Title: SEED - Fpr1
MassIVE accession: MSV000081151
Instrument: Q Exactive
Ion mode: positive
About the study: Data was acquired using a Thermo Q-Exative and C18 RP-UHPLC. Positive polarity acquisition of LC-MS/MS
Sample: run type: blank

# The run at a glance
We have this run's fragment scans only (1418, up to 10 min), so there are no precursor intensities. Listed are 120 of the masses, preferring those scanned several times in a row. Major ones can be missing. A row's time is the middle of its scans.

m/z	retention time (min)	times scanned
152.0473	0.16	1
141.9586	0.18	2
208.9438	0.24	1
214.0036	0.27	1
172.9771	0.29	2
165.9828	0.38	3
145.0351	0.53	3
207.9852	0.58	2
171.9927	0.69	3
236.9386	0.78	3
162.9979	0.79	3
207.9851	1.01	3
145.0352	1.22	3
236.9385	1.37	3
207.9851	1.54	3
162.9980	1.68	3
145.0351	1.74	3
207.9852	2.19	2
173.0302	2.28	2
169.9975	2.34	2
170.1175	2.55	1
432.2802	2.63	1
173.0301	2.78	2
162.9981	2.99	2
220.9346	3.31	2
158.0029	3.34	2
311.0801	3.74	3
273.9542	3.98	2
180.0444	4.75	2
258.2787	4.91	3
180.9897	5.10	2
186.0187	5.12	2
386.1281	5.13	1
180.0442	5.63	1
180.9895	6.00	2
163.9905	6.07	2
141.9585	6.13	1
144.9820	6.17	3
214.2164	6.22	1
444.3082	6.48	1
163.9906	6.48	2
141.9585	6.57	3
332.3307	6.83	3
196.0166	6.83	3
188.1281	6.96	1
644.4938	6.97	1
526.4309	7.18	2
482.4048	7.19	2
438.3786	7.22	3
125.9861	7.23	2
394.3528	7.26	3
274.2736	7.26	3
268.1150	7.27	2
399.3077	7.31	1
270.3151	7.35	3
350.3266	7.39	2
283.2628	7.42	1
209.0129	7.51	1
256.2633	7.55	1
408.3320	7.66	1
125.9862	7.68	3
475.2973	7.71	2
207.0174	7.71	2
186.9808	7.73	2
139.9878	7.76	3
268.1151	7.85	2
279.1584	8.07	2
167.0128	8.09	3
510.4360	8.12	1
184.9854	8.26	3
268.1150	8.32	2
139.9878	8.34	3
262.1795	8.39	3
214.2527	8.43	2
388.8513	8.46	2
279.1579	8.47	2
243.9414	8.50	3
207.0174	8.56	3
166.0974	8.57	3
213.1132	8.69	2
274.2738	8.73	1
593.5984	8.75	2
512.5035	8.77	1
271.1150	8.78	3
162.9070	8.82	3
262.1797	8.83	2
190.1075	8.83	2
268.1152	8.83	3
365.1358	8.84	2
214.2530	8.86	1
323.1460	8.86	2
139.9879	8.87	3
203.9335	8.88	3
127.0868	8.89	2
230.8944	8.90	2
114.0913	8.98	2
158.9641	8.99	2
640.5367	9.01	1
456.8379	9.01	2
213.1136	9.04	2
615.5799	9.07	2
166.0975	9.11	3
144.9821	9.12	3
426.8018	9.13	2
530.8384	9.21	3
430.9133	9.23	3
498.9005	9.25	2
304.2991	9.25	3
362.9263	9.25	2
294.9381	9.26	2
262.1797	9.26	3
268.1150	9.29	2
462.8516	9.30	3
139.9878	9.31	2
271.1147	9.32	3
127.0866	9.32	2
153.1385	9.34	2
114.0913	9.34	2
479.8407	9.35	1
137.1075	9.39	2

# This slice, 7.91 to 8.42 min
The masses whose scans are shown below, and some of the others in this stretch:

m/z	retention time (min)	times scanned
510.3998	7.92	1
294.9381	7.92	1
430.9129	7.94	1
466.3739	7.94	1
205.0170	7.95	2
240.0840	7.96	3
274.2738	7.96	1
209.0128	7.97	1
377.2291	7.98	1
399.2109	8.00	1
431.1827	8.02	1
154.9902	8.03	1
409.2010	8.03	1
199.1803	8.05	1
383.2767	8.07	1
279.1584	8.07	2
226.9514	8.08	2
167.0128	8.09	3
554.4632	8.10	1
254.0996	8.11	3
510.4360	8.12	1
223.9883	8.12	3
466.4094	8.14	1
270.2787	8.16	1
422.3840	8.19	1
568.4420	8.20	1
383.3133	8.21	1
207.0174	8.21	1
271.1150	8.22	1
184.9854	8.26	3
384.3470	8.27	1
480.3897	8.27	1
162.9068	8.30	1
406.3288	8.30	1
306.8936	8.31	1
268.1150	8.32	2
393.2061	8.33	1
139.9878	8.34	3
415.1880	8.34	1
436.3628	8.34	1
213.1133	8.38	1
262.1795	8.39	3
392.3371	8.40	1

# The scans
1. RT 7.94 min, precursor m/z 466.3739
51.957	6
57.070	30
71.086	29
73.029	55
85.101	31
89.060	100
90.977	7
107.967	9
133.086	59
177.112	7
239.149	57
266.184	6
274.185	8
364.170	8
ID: C24H52NO7+; most likely C24H48O7 as [M+NH4]+. No structure assigned. Likely class: Carboxylic acids and derivatives.
Peak assignments:
239.149 C10H23O6+
85.101 C6H13+
73.029 C3H5O2+
71.086 C5H11+
57.070 C4H9+
Structure candidates for C24H48O7 [M+NH4]+, most likely first:
CCCCCCCCCCCCCC(=O)OCCOCCOCCOCCOCCO, p=7%
CCCCCCCCCCCCCOCCOCCOCCOCCOCCOC=O (in silico), p=7%
CCCCCCCCCCCCOCCOCCOCCOCCOCCOC(C)=O, p=4%
something else, p=82%

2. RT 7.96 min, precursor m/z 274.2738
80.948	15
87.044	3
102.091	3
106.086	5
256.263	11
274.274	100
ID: Ion formula C16H36NO2+; adduct and structure open.
Peak assignments:
274.274 C16H36NO2+ precursor
256.263 C16H34NO+ (loss of H2O)
106.086 C4H12NO2+ (loss of C12H24)
102.091 C5H12NO+ (loss of C11H24O)
87.044 C4H7O2+

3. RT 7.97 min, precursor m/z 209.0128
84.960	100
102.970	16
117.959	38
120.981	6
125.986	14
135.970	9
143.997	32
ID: Likely inorganic or metal-containing ion.

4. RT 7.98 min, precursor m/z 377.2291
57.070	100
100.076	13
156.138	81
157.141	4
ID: No confident match or formula.

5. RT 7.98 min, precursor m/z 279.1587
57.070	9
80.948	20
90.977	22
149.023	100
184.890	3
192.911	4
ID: Tentatively Dibutyl phthalate, CCCCOC(=O)c1ccccc1C(=O)OCCCC or a related isomer (C16H22O4, [M+H]+). Likely class: Benzene and substituted derivatives. A better scan would help confirm this.
Peak assignments:
149.023 C8H5O3+ (loss of C8H18O)
57.070 C4H9+

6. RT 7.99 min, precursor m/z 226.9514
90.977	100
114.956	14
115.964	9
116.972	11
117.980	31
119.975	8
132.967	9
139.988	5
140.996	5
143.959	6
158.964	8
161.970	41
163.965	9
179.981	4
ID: Likely salt cluster ion.

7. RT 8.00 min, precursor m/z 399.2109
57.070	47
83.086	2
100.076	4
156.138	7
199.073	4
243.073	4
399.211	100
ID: Unknown.

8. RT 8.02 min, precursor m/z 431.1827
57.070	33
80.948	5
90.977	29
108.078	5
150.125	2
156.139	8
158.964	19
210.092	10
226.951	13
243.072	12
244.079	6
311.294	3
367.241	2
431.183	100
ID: Tentatively S-(dibutylcarbamoyldisulfanyl) N,N-dibutylcarbamothioate, CCCCN(CCCC)C(=O)SSSC(=O)N(CCCC)CCCC (C18H36N2O2S3, [M+Na]+). Another ion of the same compound would help confirm this.
Peak assignments:
431.183 C18H36N2NaO2S3+ precursor
367.241 C18H36N2NaO2S+ (loss of S2)
244.079 C9H19NNaOS2+ (loss of C9H17NOS)
156.139 C9H18NO+
150.125 C8H17NNa+
108.078 C5H11NNa+
57.070 C4H9+

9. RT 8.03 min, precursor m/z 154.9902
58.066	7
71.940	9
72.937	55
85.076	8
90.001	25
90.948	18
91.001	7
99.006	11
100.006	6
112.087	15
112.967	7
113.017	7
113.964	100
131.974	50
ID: Reads as iron adduct ion (FeC4H7N2O+).

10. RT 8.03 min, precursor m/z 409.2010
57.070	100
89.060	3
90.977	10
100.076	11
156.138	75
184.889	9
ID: Comes out with scan 8, and together they fit one molecule, C18H36N2O2S3, as [M+Na]+ there and [M+H]+ here. Tentatively S-(dibutylcarbamoyldisulfanyl) N,N-dibutylcarbamothioate, CCCCN(CCCC)C(=O)SSSC(=O)N(CCCC)CCCC (C18H36N2O2S3, [M+H]+).
Peak assignments:
156.138 C9H18NO+
100.076 C5H10NO+
57.070 C4H9+
Structure candidates for C18H36N2O2S3 [M+H]+, most likely first:
S-(dibutylcarbamoyldisulfanyl) N,N-dibutylcarbamothioate, CCCCN(CCCC)C(=O)SSSC(=O)N(CCCC)CCCC, p=65%
something else, p=35%

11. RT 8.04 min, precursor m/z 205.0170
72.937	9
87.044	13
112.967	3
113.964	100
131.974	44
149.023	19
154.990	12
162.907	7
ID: Likely inorganic or metal-containing ion.

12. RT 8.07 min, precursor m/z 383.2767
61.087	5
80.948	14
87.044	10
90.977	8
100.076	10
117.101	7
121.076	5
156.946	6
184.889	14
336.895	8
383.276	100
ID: Ion formula C20H40NaO5+; adduct and structure open. Another ion of the same compound would help confirm this.

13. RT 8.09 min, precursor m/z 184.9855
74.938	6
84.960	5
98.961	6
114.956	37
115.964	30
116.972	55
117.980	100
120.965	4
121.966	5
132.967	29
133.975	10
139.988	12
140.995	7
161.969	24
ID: Likely inorganic or metal-containing ion.

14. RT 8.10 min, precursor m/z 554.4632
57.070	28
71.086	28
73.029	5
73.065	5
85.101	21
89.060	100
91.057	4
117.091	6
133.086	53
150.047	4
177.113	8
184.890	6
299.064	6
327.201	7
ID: Tentatively CCCCCCCCCCCCCCCOCCOCCOCCOCCOCCOCCOCCO or a related isomer (C29H60O8, [M+NH4]+). Likely class: Organooxygen compounds.
Peak assignments:
327.201 C14H31O8+
117.091 C6H13O2+
85.101 C6H13+
73.065 C4H9O+
73.029 C3H5O2+
71.086 C5H11+
57.070 C4H9+

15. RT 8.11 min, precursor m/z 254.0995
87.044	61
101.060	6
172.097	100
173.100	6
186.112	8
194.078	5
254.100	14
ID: Tentatively 2-[acetyl(2-acetyloxyethyl)amino]ethyl acetate, CC(=O)OCCN(CCOC(C)=O)C(C)=O (C10H17NO5, [M+Na]+). Likely class: Carboxylic acids and derivatives.
Peak assignments:
254.100 C10H17NNaO5+ precursor
194.078 C8H13NNaO3+ (loss of C2H4O2)
186.112 C9H16NO3+ (loss of CHNaO2)
172.097 C8H14NO3+ (loss of C2H3NaO2)
101.060 C5H9O2+ (loss of C5H8NNaO3)
87.044 C4H7O2+ (loss of C6H10NNaO3)
Structure candidates for C10H17NO5 [M+Na]+, most likely first:
2-[acetyl(2-acetyloxyethyl)amino]ethyl acetate, CC(=O)OCCN(CCOC(C)=O)C(C)=O, p=65%
something else, p=35%

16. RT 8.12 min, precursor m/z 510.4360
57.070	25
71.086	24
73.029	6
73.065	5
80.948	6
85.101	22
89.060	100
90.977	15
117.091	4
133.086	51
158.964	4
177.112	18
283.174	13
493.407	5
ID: Tentatively CCCCCCCCCCCCCCCOCCOCCOCCOCCOCCOCCO or a related isomer (C27H56O7, [M+NH4]+). Likely class: Organooxygen compounds.
Peak assignments:
85.101 C6H13+
73.065 C4H9O+
73.029 C3H5O2+
71.086 C5H11+
57.070 C4H9+

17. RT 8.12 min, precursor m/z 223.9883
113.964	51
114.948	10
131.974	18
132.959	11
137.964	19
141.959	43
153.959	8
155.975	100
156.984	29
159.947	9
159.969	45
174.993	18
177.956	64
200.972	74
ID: Likely inorganic or metal-containing ion.

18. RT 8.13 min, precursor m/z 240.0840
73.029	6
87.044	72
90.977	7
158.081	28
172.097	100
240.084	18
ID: C9H15NNaO5+; most likely C9H15NO5 as [M+Na]+. No structure assigned. Another ion of the same compound would help confirm this.
Peak assignments:
240.084 C9H15NNaO5+ precursor
172.097 C8H14NO3+ (loss of CHNaO2)
158.081 C7H12NO3+ (loss of C2H3NaO2)
87.044 C4H7O2+ (loss of C5H8NNaO3)
73.029 C3H5O2+ (loss of C6H10NNaO3)

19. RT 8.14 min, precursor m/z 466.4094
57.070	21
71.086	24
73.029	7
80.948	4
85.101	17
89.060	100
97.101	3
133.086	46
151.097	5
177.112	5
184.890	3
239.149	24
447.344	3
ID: Tentatively CCCCCCCCCCCCCCCOCCOCCOCCOCCOCCO or a related isomer (C25H52O6, [M+NH4]+). Likely class: Organooxygen compounds.
Peak assignments:
239.149 C10H23O6+
151.097 C6H15O4+
85.101 C6H13+
73.029 C3H5O2+
71.086 C5H11+
57.070 C4H9+

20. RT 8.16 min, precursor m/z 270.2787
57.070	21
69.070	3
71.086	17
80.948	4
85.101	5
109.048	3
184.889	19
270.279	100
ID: Tentative composition C17H36NO+.
Peak assignments:
270.279 C17H36NO+ precursor
85.101 C6H13+ (loss of C11H23NO)
71.086 C5H11+ (loss of C12H25NO)
69.070 C5H9+
57.070 C4H9+

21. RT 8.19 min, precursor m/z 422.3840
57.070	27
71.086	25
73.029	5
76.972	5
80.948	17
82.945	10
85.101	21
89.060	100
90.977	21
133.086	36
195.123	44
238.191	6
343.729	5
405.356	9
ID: Tentatively 2-[2-[2-(2-pentadecoxyethoxy)ethoxy]ethoxy]ethanol, CCCCCCCCCCCCCCCOCCOCCOCCOCCO or a related isomer (C23H48O5, [M+NH4]+). Likely class: Organooxygen compounds.
Peak assignments:
405.356 C23H49O5+ (loss of NH3)
195.123 C8H19O5+
85.101 C6H13+
73.029 C3H5O2+
71.086 C5H11+
57.070 C4H9+

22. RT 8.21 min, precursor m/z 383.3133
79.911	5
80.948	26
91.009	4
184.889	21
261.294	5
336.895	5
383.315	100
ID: Tentative composition C21H44NaO4+. Another ion of the same compound would help confirm this.

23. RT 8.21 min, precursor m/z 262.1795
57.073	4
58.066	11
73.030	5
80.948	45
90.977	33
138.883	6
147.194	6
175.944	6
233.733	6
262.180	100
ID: Ion formula C16H24NO2+; adduct and structure open. A better scan would help confirm this.

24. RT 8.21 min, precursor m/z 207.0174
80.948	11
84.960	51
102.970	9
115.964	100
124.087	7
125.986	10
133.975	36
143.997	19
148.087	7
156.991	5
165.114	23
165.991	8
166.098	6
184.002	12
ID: Likely inorganic or metal-containing ion.

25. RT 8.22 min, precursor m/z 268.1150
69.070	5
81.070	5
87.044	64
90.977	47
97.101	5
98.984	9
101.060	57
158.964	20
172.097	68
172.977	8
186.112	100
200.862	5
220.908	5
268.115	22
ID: Formula candidates: C11H19NNaO5+, score 0.11.

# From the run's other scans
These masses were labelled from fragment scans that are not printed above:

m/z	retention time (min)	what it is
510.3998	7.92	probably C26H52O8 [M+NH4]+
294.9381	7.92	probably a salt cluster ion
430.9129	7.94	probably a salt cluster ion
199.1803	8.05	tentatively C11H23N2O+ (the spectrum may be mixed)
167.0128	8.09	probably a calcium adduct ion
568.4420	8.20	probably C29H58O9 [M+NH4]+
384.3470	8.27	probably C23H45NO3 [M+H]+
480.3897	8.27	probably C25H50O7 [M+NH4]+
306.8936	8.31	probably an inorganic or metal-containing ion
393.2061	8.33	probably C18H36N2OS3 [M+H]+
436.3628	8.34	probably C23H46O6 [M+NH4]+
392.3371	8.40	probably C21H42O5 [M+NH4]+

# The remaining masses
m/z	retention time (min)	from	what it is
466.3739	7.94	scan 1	probably C24H48O7 [M+NH4]+
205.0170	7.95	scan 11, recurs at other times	probably an inorganic or metal-containing ion (perhaps background, or a peak's tail)
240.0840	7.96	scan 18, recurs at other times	probably C9H15NO5 [M+Na]+ (perhaps background, or a peak's tail)
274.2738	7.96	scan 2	C16H36NO2+
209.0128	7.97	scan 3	probably an inorganic or metal-containing ion
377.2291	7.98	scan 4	unassigned
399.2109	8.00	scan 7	unassigned
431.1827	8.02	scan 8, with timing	probably [M+Na]+ of the molecule that gives 409.2010 (C18H36N2O2S3), usually a lab contaminant
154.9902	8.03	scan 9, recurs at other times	probably an iron adduct ion (perhaps background, or a peak's tail)
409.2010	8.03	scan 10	tentatively S-(dibutylcarbamoyldisulfanyl) N,N-dibutylcarbamothioate, C18H36N2O2S3 [M+H]+, usually a lab contaminant
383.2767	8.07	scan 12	probably C20H40NaO5+
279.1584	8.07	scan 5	tentatively Dibutyl phthalate or an isomer, C16H22O4 [M+H]+, usually a lab contaminant
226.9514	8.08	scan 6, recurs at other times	probably a salt cluster ion (perhaps background, or a peak's tail)
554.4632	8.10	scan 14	tentatively CCCCCCCCCCCCCCCOCCOCCOCCOCCOCCOCCOCCO or an isomer, C29H60O8 [M+NH4]+, usually a lab contaminant
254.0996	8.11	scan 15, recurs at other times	tentatively 2-[acetyl(2-acetyloxyethyl)amino]ethyl acetate, C10H17NO5 [M+Na]+, usually a lab contaminant (perhaps background, or a peak's tail)
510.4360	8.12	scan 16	tentatively CCCCCCCCCCCCCCCOCCOCCOCCOCCOCCOCCO or an isomer, C27H56O7 [M+NH4]+, usually a lab contaminant
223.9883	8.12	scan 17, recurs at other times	probably an inorganic or metal-containing ion (perhaps background, or a peak's tail)
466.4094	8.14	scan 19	tentatively CCCCCCCCCCCCCCCOCCOCCOCCOCCOCCO or an isomer, C25H52O6 [M+NH4]+, usually a lab contaminant
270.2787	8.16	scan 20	tentatively C17H36NO+
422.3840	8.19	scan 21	tentatively 2-[2-[2-(2-pentadecoxyethoxy)ethoxy]ethoxy]ethanol or an isomer, C23H48O5 [M+NH4]+, usually a lab contaminant
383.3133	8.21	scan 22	tentatively C21H44NaO4+
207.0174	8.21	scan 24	probably an inorganic or metal-containing ion
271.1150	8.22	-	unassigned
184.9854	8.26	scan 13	probably an inorganic or metal-containing ion
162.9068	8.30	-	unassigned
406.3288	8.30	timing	probably [M+Na]+ of the molecule that gives 384.3470 (C23H45NO3)
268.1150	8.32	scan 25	unassigned
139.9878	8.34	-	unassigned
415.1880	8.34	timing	probably [M+Na]+ of the molecule that gives 393.2061 (C18H36N2OS3)
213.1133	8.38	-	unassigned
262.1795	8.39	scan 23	probably C16H24NO2+

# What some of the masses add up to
- At 8.03 min, 2 masses probably come from one molecule, tentatively S-(dibutylcarbamoyldisulfanyl) N,N-dibutylcarbamothioate (C18H36N2O2S3), usually a lab contaminant: 409.2010 [M+H]+ and 431.1827 [M+Na]+.
- At 8.27 min, 2 masses probably come from one molecule, C23H45NO3: 384.3470 [M+H]+ and 406.3288 [M+Na]+.
- At 8.33 min, 2 masses probably come from one molecule, C18H36N2OS3: 393.2061 [M+H]+ and 415.1880 [M+Na]+.